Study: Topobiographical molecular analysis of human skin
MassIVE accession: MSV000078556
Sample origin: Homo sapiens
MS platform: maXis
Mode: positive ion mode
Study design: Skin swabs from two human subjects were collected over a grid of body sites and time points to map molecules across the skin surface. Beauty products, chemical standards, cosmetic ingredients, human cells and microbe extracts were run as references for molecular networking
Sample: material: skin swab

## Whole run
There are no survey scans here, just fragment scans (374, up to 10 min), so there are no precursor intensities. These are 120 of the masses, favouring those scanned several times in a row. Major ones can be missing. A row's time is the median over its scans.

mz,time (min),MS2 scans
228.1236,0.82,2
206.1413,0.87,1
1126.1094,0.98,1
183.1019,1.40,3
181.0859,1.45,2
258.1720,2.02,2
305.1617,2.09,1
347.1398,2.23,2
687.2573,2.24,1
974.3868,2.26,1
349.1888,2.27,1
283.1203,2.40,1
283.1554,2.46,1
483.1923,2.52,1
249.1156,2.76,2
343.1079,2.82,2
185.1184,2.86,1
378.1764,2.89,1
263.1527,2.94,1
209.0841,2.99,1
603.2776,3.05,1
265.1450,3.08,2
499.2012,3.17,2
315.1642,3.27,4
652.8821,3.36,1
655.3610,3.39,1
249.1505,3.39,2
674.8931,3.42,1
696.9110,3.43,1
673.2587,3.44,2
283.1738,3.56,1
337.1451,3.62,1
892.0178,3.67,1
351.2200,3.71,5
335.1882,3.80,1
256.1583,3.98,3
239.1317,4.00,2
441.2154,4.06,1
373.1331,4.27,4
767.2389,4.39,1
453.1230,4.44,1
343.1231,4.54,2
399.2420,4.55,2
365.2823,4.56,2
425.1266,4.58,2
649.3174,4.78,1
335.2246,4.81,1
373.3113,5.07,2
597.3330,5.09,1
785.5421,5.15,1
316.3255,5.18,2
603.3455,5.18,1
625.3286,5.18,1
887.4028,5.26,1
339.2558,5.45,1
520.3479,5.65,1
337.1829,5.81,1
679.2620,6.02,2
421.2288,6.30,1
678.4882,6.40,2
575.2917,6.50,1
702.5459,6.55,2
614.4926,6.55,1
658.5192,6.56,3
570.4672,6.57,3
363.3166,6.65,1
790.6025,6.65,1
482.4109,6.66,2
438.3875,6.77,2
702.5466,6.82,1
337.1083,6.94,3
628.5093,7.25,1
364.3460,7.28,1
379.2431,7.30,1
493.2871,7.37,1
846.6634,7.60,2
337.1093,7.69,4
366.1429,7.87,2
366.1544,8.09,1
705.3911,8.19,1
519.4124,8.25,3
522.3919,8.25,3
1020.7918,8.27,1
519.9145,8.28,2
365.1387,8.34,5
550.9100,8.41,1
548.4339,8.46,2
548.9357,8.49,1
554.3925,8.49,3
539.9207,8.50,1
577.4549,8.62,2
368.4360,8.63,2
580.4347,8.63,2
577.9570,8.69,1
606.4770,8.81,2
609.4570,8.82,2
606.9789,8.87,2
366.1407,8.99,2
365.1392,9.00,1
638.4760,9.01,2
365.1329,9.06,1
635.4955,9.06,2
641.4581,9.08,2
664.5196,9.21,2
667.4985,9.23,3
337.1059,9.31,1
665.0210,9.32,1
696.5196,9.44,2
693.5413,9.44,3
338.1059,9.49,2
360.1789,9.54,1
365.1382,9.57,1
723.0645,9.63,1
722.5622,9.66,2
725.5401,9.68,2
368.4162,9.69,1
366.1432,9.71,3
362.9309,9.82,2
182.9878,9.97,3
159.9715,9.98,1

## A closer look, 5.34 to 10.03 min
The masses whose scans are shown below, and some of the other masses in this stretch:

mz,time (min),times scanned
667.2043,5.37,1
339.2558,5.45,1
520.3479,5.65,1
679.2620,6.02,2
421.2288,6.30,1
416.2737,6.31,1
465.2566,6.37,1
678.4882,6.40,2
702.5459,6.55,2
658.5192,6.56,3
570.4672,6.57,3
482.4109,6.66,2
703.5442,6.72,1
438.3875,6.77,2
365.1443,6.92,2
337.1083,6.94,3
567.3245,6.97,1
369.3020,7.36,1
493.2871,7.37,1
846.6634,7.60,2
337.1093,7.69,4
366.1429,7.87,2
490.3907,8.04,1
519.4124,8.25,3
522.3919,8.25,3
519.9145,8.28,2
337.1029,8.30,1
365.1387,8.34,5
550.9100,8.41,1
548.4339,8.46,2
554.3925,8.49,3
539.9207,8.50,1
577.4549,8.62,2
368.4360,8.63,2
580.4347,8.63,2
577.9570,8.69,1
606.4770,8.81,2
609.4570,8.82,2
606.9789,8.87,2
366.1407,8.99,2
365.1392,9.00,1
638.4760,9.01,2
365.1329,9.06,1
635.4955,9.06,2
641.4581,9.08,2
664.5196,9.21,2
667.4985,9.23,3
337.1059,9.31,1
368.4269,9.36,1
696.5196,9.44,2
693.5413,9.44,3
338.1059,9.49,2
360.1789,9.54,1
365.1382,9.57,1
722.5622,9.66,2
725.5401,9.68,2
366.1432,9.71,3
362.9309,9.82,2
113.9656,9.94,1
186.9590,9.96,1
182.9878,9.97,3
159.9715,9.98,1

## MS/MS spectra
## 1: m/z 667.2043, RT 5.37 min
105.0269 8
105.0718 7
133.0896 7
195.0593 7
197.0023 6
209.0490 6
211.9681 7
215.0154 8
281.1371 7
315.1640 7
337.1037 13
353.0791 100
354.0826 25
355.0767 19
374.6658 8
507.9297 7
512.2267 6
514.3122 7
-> Tentative composition C32H36NaO14+. A better scan would help confirm this.
Annotated peaks:
  315.1640 = C12H27O9+
  197.0023 = C6H6NaO6+
  195.0593 = C8H12NaO4+

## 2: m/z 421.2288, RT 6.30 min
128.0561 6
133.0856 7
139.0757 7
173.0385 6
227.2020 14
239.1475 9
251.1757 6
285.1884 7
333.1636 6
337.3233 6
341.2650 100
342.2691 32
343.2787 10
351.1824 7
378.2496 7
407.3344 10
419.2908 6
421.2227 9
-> [M+Na]+ of C18H39O7P; best candidate, uncertain: Tri(butoxyethyl)phosphate, CCCCOCCOP(=O)(OCCOCCCC)OCCOCCCC. A better scan would help confirm this.
Ranked candidates for C18H39O7P [M+Na]+:
  Tri(butoxyethyl)phosphate, CCCCOCCOP(=O)(OCCOCCCC)OCCOCCCC 0.67
  none of these 0.33
Annotated peaks:
  341.2650 = C18H38NaO4+ (HPO3 lost)
  139.0757 = C8H11O2+
  133.0856 = C6H13O3+

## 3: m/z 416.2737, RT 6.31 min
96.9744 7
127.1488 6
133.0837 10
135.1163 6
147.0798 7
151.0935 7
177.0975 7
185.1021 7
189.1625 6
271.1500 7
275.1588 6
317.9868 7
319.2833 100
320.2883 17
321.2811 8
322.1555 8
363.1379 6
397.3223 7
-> Elutes with scan 2, and the two masses fit one molecule, C18H39O7P, as [M+Na]+ there and [M+NH4]+ here. Without that clue: Tentative composition C23H39NNaO4+. Another ion of the same compound would help confirm this.

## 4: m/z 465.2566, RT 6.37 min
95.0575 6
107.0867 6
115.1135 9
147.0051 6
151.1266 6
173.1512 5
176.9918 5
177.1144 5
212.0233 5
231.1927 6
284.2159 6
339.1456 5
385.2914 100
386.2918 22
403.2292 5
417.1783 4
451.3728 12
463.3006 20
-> Tentatively CCCCCCCCCCCCOCCOCCOCCOCCOP(=O)(O)O or a related isomer (C20H43O8P, [M+Na]+). Another ion of the same compound would help confirm this.
Annotated peaks:
  385.2914 = C20H42NaO5+ (HPO3 lost)
  231.1927 = C13H27O3+
  173.1512 = C10H21O2+
  107.0867 = C8H11+

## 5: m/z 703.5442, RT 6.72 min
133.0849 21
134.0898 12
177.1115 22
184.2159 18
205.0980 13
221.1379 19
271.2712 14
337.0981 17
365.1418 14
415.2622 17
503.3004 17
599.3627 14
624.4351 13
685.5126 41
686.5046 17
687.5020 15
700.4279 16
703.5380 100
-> Tentative composition C35H76NO12+. The selected precursor is its M+1 isotope peak.

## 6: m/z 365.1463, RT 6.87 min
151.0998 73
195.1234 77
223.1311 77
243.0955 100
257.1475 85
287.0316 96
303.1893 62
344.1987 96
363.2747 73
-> Tentative composition C19H22N2NaO4+. Another ion of the same compound would help confirm this.

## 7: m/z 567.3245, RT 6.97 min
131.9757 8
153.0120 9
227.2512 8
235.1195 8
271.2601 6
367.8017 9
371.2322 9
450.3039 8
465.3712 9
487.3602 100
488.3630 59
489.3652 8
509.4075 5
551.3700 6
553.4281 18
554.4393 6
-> Tentatively CCCCCCCCCCCCCOCCOCCOCCOCCOCCOCCOS(=O)(=O)O or a related isomer (C25H52O10S, [M+Na]+).
Annotated peaks:
  487.3602 = C25H52NaO7+ (SO3 lost)
  271.2601 = C17H35O2+

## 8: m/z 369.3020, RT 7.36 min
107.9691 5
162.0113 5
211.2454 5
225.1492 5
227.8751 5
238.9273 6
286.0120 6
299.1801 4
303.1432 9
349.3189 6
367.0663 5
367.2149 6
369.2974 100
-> Tentative composition C22H41O4+. A better scan would help confirm this.

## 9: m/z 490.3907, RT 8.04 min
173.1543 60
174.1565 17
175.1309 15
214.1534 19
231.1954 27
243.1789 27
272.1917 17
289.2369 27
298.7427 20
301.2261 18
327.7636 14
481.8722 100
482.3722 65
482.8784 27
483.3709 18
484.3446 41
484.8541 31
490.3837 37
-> Tentative composition C30H52NO4+. A better scan would help confirm this. Some main peaks are unassigned, so the spectrum may be mixed.

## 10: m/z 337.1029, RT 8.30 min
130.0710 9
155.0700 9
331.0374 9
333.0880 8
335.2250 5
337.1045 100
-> The ion is C18H18NaO5+. Another ion of the same compound would help confirm this.

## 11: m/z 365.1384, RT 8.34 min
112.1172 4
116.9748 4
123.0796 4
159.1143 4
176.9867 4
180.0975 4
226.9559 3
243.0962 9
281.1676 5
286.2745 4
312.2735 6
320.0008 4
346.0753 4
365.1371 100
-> Tentative composition C20H22NaO5+. Another ion of the same compound would help confirm this.

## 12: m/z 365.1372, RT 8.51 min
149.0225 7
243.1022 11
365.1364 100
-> [M+Na]+ of C20H22O5; best candidate, uncertain: Di(propylene glycol) dibenzoate, CC(COCC(C)OC(=O)c1ccccc1)OC(=O)c1ccccc1. Another ion of the same compound would help confirm this.
Annotated peaks:
  365.1364 = C20H22NaO5+ (precursor)
  243.1022 = C15H15O3+
  149.0225 = C8H5O3+

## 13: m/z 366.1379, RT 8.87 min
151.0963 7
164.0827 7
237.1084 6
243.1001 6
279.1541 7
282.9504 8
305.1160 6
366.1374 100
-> Tentative composition C20H22NaO5+. The selected precursor is its M+1 isotope peak.

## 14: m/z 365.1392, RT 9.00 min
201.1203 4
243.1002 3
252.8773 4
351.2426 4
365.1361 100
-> Tentative composition C20H22NaO5+. A better scan would help confirm this.

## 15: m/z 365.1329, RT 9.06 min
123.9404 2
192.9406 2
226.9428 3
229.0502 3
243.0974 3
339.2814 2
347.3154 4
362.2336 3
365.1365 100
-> Tentative composition C20H22NaO5+. A better scan would help confirm this.

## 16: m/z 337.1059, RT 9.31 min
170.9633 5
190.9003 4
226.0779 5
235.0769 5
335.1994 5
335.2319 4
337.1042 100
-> Tentative composition C18H18NaO5+. Another ion of the same compound would help confirm this.

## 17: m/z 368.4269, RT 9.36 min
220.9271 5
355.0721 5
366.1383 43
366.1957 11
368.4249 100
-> Tentative composition C25H54N+.

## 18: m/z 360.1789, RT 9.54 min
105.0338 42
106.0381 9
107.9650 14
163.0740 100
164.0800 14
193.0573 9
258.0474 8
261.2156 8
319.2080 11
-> [M+NH4]+ of C20H22O5; best candidate, uncertain: Di(propylene glycol) dibenzoate, CC(COCC(C)OC(=O)c1ccccc1)OC(=O)c1ccccc1. A better scan would help confirm this.
Ranked candidates for C20H22O5 [M+NH4]+:
  Di(propylene glycol) dibenzoate, CC(COCC(C)OC(=O)c1ccccc1)OC(=O)c1ccccc1 0.53
  2-(2-benzoyloxypropoxy)propyl benzoate, CC(COC(=O)c1ccccc1)OCC(C)OC(=O)c1ccccc1 0.09
  2-(1-benzoyloxypropan-2-yloxy)propyl benzoate, CC(COC(=O)c1ccccc1)OC(C)COC(=O)c1ccccc1 0.04
  3-(3-benzoyloxypropoxy)propyl benzoate, O=C(OCCCOCCCOC(=O)c1ccccc1)c1ccccc1 0.03
  none of these 0.31
Annotated peaks:
  163.0740 = C10H11O2+
  105.0338 = C7H5O+

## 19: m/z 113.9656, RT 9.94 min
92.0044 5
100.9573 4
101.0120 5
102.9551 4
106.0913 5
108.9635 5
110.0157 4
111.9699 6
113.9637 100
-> Likely inorganic or metal-containing ion. A better scan would help confirm this.

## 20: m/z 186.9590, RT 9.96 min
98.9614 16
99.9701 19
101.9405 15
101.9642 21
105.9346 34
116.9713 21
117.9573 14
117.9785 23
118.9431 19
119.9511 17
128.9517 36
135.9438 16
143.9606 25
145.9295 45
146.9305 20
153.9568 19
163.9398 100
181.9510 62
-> Likely inorganic or metal-containing ion. A better scan would help confirm this.

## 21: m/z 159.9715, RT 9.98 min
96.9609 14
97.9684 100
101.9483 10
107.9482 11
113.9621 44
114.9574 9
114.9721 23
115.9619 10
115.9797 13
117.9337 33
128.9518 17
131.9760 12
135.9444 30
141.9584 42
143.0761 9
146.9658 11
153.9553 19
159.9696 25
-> Likely inorganic or metal-containing ion.

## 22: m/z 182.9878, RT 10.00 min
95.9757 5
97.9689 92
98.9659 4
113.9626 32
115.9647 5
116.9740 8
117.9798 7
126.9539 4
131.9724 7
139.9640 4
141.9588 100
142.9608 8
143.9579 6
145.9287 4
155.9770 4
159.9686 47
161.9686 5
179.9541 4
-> Likely inorganic or metal-containing ion.

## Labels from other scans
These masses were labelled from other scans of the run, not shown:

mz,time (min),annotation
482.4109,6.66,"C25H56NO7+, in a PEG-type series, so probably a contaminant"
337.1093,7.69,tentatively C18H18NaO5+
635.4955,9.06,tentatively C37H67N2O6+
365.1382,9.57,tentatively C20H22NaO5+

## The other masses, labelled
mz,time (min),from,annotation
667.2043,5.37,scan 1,tentatively C32H36NaO14+
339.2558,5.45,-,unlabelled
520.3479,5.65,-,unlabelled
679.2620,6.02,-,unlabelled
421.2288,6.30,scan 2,"tentatively Tri(butoxyethyl)phosphate, C18H39O7P [M+Na]+, usually a lab contaminant"
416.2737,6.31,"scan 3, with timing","tentatively C23H39NNaO4+, though it may just be [M+NH4]+ of the molecule that gives 421.2288 (tentatively Tri(butoxyethyl)phosphate), usually a lab contaminant"
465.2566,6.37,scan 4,"tentatively CCCCCCCCCCCCOCCOCCOCCOCCOP(=O)(O)O or an isomer, C20H43O8P [M+Na]+, usually a lab contaminant"
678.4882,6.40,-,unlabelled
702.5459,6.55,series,"probably an ethoxylated polymer, one of a series 44.026 Da apart in neutral mass"
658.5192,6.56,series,"probably an ethoxylated polymer, one of a series 44.026 Da apart in neutral mass"
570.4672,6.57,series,"probably an ethoxylated polymer, one of a series 44.026 Da apart in neutral mass"
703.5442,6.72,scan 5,perhaps an isotope peak of C35H76NO12+
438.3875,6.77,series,"probably an ethoxylated polymer, one of a series 44.026 Da apart in neutral mass"
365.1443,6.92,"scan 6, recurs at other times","tentatively C19H22N2NaO4+ (perhaps background, or a peak's tail)"
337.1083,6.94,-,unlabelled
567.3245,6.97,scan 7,"tentatively CCCCCCCCCCCCCOCCOCCOCCOCCOCCOCCOS(=O)(=O)O or an isomer, C25H52O10S [M+Na]+, usually a lab contaminant"
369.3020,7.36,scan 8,tentatively C22H41O4+
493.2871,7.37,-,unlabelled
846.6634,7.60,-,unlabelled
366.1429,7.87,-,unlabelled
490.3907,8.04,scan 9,tentatively C30H52NO4+ (the spectrum may be mixed)
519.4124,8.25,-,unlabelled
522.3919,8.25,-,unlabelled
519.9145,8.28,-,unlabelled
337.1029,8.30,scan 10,probably C18H18NaO5+
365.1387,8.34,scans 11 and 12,"tentatively Di(propylene glycol) dibenzoate, C20H22O5 [M+Na]+, usually a lab contaminant"
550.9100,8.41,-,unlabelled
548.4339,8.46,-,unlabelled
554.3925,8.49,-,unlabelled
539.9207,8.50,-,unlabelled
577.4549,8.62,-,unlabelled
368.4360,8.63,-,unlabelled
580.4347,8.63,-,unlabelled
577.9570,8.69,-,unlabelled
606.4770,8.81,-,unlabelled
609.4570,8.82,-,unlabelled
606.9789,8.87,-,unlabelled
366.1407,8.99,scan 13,perhaps an isotope peak of C20H22NaO5+
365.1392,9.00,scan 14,tentatively C20H22NaO5+
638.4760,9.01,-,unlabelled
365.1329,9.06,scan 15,tentatively C20H22NaO5+
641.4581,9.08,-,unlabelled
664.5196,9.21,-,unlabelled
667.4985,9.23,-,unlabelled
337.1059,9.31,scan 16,tentatively C18H18NaO5+
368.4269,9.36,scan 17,tentatively C25H54N+
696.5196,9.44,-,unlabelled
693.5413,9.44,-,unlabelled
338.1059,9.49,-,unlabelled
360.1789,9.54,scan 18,"tentatively Di(propylene glycol) dibenzoate, C20H22O5 [M+NH4]+, usually a lab contaminant"
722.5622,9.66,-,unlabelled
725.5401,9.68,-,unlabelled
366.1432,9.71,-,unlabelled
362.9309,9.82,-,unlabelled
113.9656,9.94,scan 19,probably an inorganic or metal-containing ion
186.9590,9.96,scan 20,probably an inorganic or metal-containing ion
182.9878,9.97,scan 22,probably an inorganic or metal-containing ion
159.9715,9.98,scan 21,probably an inorganic or metal-containing ion